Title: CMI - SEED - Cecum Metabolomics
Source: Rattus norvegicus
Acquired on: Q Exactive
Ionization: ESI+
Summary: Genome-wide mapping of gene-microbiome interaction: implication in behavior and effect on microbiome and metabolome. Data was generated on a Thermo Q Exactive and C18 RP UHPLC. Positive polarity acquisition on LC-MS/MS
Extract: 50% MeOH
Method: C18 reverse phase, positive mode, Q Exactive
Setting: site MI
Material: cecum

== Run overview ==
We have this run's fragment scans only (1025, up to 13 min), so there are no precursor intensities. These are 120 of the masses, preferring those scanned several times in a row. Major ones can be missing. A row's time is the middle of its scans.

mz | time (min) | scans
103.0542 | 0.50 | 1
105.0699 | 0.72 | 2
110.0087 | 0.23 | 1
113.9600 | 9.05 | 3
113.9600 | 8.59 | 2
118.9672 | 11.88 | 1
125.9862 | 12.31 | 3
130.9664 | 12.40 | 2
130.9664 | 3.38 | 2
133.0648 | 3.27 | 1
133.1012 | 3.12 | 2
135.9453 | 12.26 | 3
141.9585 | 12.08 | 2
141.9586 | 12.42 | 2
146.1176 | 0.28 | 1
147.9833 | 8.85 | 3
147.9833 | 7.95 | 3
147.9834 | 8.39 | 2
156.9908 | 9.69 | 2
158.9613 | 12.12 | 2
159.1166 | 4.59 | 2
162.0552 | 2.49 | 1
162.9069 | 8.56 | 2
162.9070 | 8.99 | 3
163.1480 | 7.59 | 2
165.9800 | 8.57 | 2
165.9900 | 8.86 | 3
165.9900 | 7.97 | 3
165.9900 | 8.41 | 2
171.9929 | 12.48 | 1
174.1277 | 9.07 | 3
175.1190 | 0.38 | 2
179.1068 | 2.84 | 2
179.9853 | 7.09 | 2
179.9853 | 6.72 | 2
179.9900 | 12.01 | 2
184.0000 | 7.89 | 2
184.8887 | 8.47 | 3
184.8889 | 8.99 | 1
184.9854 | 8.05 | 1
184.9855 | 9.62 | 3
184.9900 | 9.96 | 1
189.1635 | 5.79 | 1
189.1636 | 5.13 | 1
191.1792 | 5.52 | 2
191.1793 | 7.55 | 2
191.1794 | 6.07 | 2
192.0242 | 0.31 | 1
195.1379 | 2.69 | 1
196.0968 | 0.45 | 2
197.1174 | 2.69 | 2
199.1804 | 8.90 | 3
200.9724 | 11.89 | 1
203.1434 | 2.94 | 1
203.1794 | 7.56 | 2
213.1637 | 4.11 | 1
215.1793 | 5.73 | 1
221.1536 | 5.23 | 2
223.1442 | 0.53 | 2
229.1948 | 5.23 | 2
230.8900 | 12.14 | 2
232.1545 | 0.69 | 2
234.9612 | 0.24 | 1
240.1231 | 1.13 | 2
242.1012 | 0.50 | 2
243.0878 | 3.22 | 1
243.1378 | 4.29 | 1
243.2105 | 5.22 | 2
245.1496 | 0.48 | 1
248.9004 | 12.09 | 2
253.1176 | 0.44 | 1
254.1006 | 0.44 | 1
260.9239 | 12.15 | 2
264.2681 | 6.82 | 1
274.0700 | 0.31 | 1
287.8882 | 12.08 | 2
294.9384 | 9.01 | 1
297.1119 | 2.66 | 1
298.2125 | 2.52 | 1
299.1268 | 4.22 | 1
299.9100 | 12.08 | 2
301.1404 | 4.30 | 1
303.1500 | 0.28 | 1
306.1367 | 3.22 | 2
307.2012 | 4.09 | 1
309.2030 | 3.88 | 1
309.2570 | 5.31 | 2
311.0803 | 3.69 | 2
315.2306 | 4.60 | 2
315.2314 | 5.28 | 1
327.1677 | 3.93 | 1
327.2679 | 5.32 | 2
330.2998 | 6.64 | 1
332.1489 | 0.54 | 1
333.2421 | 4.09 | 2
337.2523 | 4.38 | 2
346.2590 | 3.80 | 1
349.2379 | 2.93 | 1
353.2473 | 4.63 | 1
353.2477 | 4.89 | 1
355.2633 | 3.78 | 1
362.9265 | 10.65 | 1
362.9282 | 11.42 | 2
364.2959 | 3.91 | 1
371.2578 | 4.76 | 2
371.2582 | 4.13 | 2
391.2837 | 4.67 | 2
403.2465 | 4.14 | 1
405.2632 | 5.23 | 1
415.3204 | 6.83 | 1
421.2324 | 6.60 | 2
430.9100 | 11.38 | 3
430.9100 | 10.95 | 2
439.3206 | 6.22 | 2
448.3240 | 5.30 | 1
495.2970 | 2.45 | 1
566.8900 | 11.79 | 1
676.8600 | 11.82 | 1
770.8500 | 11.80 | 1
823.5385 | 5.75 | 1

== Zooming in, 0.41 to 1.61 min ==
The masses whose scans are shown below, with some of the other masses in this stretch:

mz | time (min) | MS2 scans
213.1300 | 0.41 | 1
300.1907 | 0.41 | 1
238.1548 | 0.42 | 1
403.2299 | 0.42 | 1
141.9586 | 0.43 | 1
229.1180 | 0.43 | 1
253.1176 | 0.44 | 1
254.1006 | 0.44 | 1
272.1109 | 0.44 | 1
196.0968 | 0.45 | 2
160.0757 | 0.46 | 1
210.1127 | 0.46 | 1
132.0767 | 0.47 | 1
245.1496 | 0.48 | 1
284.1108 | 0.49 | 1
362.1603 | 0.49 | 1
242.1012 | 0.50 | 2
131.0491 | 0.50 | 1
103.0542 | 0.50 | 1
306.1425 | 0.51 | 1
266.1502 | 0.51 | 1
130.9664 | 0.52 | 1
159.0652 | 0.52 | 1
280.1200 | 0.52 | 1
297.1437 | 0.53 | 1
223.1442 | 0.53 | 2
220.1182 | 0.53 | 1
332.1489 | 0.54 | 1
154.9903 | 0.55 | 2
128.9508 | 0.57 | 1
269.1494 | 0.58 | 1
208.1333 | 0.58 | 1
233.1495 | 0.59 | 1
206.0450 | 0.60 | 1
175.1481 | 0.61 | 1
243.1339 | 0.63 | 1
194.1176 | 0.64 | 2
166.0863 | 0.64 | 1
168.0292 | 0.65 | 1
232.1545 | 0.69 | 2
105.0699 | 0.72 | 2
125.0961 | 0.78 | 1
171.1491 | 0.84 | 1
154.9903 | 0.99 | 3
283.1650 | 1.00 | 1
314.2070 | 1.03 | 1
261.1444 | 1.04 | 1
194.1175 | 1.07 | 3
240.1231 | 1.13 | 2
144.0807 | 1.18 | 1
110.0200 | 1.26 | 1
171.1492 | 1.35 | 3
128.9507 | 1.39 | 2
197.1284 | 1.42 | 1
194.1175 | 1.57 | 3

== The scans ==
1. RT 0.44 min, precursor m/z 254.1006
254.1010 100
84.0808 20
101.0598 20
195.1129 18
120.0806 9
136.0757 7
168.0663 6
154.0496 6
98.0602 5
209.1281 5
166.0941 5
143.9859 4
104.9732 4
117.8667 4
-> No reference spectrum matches. No confident formula. By mass alone: 154.0496 C7H8NO3+, 136.0757 C8H10NO+, 120.0806 C8H10N+, 101.0598 C5H9O2+, 84.0808 C5H10N+. Often a marker: 136.0757 (tyrosine immonium), 120.0806 (phenylalanine immonium), 84.0808 (lysine or pipecolate immonium); isomers are possible.

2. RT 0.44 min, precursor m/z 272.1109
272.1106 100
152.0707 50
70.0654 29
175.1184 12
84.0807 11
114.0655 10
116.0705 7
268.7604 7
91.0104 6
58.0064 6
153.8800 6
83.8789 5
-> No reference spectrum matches. No confident formula. By mass alone: 152.0707 C8H10NO2+, 116.0705 C5H10NO2+, 84.0807 C5H10N+, 70.0654 C4H8N+. Often a marker: 84.0807 (lysine or pipecolate immonium), 70.0654 (proline immonium); isomers are possible.

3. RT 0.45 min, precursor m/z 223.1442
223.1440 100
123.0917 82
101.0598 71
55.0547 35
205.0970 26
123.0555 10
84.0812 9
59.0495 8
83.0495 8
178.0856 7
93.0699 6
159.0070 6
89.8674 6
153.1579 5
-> Assigned ions: 123.0917 C7H11N2+, 101.0598 C5H9O2+. Best ion formula, uncertain: C12H19N2O2+.

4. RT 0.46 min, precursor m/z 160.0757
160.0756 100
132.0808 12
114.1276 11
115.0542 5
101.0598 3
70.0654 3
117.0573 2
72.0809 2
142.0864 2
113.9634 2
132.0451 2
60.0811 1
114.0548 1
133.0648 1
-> Likely formula C10H9NO ([M+H]+, ion C10H10NO+).

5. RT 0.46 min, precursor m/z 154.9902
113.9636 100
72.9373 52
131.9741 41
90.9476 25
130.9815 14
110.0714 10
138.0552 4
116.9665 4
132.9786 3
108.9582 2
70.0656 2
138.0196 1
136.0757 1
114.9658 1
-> Likely inorganic or metal-containing ion.

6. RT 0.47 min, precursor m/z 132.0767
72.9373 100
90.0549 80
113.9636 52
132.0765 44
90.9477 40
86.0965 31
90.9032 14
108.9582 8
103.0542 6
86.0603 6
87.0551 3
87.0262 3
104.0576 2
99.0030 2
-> Composition C4H10N3O2+; not identified further. Some main peaks are unassigned, so the spectrum may be mixed.

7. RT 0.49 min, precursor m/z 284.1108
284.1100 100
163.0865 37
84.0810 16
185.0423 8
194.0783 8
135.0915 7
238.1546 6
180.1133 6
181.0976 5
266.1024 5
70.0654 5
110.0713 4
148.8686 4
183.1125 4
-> Composition C11H19NNaO6+; not identified further. This scan alone may not settle the call.

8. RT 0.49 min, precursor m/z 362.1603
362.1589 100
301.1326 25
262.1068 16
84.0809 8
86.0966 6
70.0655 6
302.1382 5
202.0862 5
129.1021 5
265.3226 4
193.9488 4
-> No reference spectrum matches. No confident formula. By mass alone: 129.1021 C6H13N2O+, 86.0966 C5H12N+, 84.0809 C5H10N+, 70.0655 C4H8N+. Often a marker: 86.0966 (leucine or isoleucine immonium), 84.0809 (lysine or pipecolate immonium), 70.0655 (proline immonium); isomers are possible.

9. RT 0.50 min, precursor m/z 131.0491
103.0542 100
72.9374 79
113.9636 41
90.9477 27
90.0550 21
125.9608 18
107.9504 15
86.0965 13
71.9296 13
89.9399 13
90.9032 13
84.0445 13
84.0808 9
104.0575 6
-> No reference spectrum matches. No confident formula. Precursor loses CO to 103.0542. By mass alone: 103.0542 C8H7+, 84.0808 C5H10N+.

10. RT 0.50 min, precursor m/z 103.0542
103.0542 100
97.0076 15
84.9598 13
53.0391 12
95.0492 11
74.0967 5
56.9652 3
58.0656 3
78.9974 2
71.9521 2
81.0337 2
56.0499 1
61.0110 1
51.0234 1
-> Composition C8H7+; not identified further. This scan alone may not settle the call.

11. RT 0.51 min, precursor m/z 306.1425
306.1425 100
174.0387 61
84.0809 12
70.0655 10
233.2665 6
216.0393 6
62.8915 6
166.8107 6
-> Best ion formula, uncertain: C13H21N3NaO4+. Another ion of the same compound would help confirm this.

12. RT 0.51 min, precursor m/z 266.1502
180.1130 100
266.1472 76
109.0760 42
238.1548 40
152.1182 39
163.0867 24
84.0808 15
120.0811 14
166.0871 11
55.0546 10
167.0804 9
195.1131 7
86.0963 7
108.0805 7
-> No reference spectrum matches. Tentative formulas, best first: C13H20N3O3+ 0.57. The first would be C13H19N3O3 as [M+H]+. Precursor loses CO to 238.1548. By mass alone: 152.1182 C8H14N3+, 120.0811 C8H10N+, 109.0760 C6H9N2+, 84.0808 C5H10N+, 55.0546 C4H7+.

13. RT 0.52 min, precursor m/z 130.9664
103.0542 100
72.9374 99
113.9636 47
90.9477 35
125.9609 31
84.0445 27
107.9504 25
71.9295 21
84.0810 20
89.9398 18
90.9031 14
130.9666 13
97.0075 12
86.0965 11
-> Reads as iron adduct ion (FeC2H5NO2+).

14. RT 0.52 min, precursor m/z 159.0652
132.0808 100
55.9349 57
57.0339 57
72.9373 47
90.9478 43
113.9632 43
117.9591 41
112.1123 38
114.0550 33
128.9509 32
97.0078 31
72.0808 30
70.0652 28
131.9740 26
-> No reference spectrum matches. No confident formula. By mass alone: 114.0550 C5H8NO2+, 57.0339 C3H5O+.

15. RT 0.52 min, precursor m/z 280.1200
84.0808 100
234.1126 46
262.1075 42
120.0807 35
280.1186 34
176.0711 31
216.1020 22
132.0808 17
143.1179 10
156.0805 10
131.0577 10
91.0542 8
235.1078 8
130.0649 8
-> Best ion formula, uncertain: C14H18NO5+.

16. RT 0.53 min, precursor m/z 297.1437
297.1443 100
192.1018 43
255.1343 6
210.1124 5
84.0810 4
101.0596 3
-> Likely formula C14H20N2O5 ([M+H]+, ion C14H21N2O5+). Likely class: Carboxylic acids and derivatives. This scan alone may not settle the call.
Ranked candidates for C14H20N2O5 [M+H]+: 6% CC(=O)NC(CCCCn1cc(O)c(=O)cc1C)C(=O)O (in silico) | 4% CC(=O)NC(CCCCn1ccc(=O)c(O)c1C)C(=O)O (in silico) | 3% CC(=O)NC(CCCCNCC(=O)c1ccco1)C(=O)O (in silico) | 87% not listed

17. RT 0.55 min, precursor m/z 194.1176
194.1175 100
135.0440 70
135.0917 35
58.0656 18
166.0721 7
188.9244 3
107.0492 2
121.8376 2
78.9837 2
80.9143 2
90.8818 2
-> Likely formula C11H16NO2 ([M]+, ion C11H16NO2+). This scan alone may not settle the call.
Ranked candidates for C11H16NO2 [M]+: 38% (4-carboxyphenyl)methyl-trimethylazanium, C[N+](C)(C)Cc1ccc(C(=O)O)cc1 | 4% (3-carboxyphenyl)methyl-trimethylazanium, C[N+](C)(C)Cc1cccc(C(=O)O)c1 | 58% not listed

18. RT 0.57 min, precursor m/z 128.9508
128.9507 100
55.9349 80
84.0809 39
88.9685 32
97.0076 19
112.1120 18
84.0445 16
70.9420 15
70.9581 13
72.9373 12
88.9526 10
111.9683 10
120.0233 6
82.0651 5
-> Likely inorganic or metal-containing ion.

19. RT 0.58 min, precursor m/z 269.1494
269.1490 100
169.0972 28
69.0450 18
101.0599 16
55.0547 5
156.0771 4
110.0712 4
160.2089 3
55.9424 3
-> Best ion formula, uncertain: C13H21N2O4+. Another ion of the same compound would help confirm this.

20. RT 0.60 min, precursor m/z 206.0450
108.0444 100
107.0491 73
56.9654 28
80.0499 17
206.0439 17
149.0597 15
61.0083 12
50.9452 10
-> Likely formula C10H7NO4 ([M+H]+, ion C10H8NO4+). This scan alone may not settle the call.
Ranked candidates for C10H7NO4 [M+H]+: 7% xanthurenic acid, O=C(O)c1cc(O)c2cccc(O)c2n1 | 5% 4,8-dioxo-1,5-dihydroquinoline-2-carboxylic acid, O=C(O)c1cc(=O)c2c([nH]1)C(=O)C=CC2 | 88% not listed

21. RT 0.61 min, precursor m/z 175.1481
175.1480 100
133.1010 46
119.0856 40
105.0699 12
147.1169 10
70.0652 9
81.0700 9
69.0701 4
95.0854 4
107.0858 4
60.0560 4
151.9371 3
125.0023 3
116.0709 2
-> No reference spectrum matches. No confident formula. Precursor loses C2H4 to 147.1169, C3H6 to 133.1010, C4H8 to 119.0856. By mass alone: 147.1169 C11H15+, 133.1010 C10H13+, 119.0856 C9H11+, 105.0699 C8H9+, 81.0700 C6H9+.

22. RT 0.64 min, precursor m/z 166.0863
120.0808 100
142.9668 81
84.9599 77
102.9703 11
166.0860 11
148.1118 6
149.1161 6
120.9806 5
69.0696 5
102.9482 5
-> [M+H]+ of C9H11NO2, probably Phenylalanine, NC(Cc1ccccc1)C(=O)O. Some main peaks are unassigned, so the spectrum may be mixed.

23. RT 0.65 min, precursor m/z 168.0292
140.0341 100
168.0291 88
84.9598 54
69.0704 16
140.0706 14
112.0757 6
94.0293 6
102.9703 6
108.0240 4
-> Fragments: 140.0341 C6H6NO3+, 94.0293 C5H4NO+. [M+H]+ of C7H5NO4; a weak lead is 2,6-Pyridinedicarboxylic acid, O=C(O)c1cccc(C(=O)O)n1 or something close to it. Likely class: Pyridines and derivatives.
Ranked candidates for C7H5NO4 [M+H]+: 49% 2,6-Pyridinedicarboxylic acid, O=C(O)c1cccc(C(=O)O)n1 | 6% Lutidinic acid, O=C(O)c1ccnc(C(=O)O)c1 | 3% 6-formyl-4-oxo-1H-pyridine-2-carboxylic acid, O=Cc1cc(=O)cc(C(=O)O)[nH]1 | 3% 6-formyl-5-hydroxypyridine-2-carboxylic acid, O=Cc1nc(C(=O)O)ccc1O | 39% not listed

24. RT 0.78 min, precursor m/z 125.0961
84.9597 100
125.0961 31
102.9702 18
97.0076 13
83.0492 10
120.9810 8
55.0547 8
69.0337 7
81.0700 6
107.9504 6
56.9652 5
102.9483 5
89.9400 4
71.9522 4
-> Assigned product ions: 83.0492 C5H7O+, 81.0700 C6H9+, 69.0337 C4H5O+, 55.0547 C4H7+. Best ion formula, uncertain: C8H13O+. Some main peaks are unassigned, so the spectrum may be mixed.

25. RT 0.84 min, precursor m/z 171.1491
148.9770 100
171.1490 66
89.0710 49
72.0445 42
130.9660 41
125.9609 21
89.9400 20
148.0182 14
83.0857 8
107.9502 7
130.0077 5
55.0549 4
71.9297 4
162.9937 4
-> Best ion formula, uncertain: C9H19N2O+. Some main peaks are unassigned, so the spectrum may be mixed.

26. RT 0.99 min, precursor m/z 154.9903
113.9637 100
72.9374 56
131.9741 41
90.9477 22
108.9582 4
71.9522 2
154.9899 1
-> Likely inorganic or metal-containing ion.

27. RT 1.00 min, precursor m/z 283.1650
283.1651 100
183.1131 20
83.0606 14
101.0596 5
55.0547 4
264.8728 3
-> Peaks explained: 183.1131 C9H15N2O2+, 83.0606 C4H7N2+. Best ion formula, uncertain: C14H23N2O4+.
Ranked candidates for C14H23N2O4 [M]+: 16% Cc1n(CCCCC(=O)O)cc[n+]1CCCCC(=O)O (in silico) | 84% not listed

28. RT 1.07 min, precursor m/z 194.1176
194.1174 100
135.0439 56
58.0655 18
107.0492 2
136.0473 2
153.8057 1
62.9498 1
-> Peaks explained: 135.0439 C8H7O2+, 58.0655 C3H8N+. Tentatively (4-carboxyphenyl)methyl-trimethylazanium, C[N+](C)(C)Cc1ccc(C(=O)O)cc1 (C11H16NO2, [M]+).
Ranked candidates for C11H16NO2 [M]+: 58% (4-carboxyphenyl)methyl-trimethylazanium, C[N+](C)(C)Cc1ccc(C(=O)O)cc1 | 6% (3-carboxyphenyl)methyl-trimethylazanium, C[N+](C)(C)Cc1cccc(C(=O)O)c1 | 36% not listed

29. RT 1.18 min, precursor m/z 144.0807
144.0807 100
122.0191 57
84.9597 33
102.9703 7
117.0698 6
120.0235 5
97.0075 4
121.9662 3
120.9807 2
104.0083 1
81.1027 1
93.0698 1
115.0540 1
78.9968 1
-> Best ion formula, uncertain: C10H10N+. The call may need more than this one scan.

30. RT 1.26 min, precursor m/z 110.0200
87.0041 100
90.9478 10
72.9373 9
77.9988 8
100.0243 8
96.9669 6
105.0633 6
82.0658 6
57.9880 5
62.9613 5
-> Likely inorganic or metal-containing ion. This scan alone may not settle the call.

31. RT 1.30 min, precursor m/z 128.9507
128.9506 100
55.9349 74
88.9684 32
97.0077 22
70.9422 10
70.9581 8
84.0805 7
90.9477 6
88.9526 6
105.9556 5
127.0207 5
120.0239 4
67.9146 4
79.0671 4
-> Likely inorganic or metal-containing ion.

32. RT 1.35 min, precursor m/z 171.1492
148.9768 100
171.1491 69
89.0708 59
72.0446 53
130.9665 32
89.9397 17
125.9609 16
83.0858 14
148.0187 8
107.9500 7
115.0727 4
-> Best ion formula, uncertain: C9H19N2O+.

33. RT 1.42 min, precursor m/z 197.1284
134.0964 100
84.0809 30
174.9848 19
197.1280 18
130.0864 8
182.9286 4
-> [M+H]+ of C10H16N2O2, probably alpha-Amino-1H-pyrrole-1-hexanoic acid, NC(CCCCn1cccc1)C(=O)O. Likely class: Carboxylic acids and derivatives.
Ranked candidates for C10H16N2O2 [M+H]+: 72% alpha-Amino-1H-pyrrole-1-hexanoic acid, NC(CCCCn1cccc1)C(=O)O | 28% not listed

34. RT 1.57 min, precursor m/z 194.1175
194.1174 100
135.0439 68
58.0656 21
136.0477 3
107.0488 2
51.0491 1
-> Peaks explained: 135.0439 C8H7O2+, 58.0656 C3H8N+. Tentatively (4-carboxyphenyl)methyl-trimethylazanium, C[N+](C)(C)Cc1ccc(C(=O)O)cc1 (C11H16NO2, [M]+).
Ranked candidates for C11H16NO2 [M]+: 58% (4-carboxyphenyl)methyl-trimethylazanium, C[N+](C)(C)Cc1ccc(C(=O)O)cc1 | 6% (3-carboxyphenyl)methyl-trimethylazanium, C[N+](C)(C)Cc1cccc(C(=O)O)c1 | 36% not listed

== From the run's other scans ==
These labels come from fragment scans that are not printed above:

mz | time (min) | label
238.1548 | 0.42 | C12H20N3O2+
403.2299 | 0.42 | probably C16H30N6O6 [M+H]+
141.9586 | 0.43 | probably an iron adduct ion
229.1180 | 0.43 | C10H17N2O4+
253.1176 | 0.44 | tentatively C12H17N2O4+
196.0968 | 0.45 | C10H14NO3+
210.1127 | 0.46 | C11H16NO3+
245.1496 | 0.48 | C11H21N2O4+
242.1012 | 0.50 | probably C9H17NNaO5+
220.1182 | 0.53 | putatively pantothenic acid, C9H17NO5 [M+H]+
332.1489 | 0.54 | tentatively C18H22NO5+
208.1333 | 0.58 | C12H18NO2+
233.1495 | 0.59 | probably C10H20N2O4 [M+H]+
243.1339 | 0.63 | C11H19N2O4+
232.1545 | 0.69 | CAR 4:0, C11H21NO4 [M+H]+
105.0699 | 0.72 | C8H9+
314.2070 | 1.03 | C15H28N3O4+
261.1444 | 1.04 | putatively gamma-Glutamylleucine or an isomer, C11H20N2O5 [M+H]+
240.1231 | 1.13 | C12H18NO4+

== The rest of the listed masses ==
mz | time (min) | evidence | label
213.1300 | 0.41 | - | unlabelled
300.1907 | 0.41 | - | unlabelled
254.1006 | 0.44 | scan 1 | unlabelled
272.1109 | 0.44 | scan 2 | unlabelled
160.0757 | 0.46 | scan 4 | probably C10H9NO [M+H]+
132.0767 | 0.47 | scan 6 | probably C4H10N3O2+ (the spectrum may be mixed)
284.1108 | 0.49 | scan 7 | probably C11H19NNaO6+
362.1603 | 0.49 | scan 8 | unlabelled
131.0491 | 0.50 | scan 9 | unlabelled
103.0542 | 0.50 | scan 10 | probably C8H7+
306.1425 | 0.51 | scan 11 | tentatively C13H21N3NaO4+
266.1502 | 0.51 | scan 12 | unlabelled
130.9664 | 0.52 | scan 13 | probably an iron adduct ion
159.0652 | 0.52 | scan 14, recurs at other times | unlabelled (perhaps background, or a peak's tail)
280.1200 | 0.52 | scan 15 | tentatively C14H18NO5+
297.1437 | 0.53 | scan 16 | probably C14H20N2O5 [M+H]+
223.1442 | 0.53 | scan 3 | tentatively C12H19N2O2+
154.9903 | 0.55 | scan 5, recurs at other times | probably an inorganic or metal-containing ion (perhaps background, or a peak's tail)
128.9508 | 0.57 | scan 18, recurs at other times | probably an inorganic or metal-containing ion (perhaps background, or a peak's tail)
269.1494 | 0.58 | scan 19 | tentatively C13H21N2O4+
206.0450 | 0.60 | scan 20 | probably C10H7NO4 [M+H]+
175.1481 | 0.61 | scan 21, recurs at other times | unlabelled (perhaps background, or a peak's tail)
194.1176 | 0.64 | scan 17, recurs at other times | probably C11H16NO2 [M]+ (perhaps background, or a peak's tail)
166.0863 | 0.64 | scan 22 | likely Phenylalanine, C9H11NO2 [M+H]+ (the spectrum may be mixed)
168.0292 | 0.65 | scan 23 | tentatively 2,6-Pyridinedicarboxylic acid or an isomer, C7H5NO4 [M+H]+
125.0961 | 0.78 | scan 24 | tentatively C8H13O+ (the spectrum may be mixed)
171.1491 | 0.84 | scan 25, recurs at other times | tentatively C9H19N2O+ (the spectrum may be mixed) (perhaps background, or a peak's tail)
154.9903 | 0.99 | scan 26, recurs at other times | probably an inorganic or metal-containing ion (perhaps background, or a peak's tail)
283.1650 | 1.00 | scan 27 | tentatively C14H23N2O4+
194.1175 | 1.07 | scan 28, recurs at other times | tentatively (4-carboxyphenyl)methyl-trimethylazanium, C11H16NO2 [M]+, usually a lab contaminant (perhaps background, or a peak's tail)
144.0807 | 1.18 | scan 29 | tentatively C10H10N+
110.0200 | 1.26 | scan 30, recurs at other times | probably an inorganic or metal-containing ion (perhaps background, or a peak's tail)
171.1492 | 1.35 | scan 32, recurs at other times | tentatively C9H19N2O+ (perhaps background, or a peak's tail)
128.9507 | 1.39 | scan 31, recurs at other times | probably an inorganic or metal-containing ion (perhaps background, or a peak's tail)
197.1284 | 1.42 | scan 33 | likely alpha-Amino-1H-pyrrole-1-hexanoic acid, C10H16N2O2 [M+H]+
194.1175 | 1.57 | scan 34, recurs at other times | tentatively (4-carboxyphenyl)methyl-trimethylazanium, C11H16NO2 [M]+, usually a lab contaminant (perhaps background, or a peak's tail)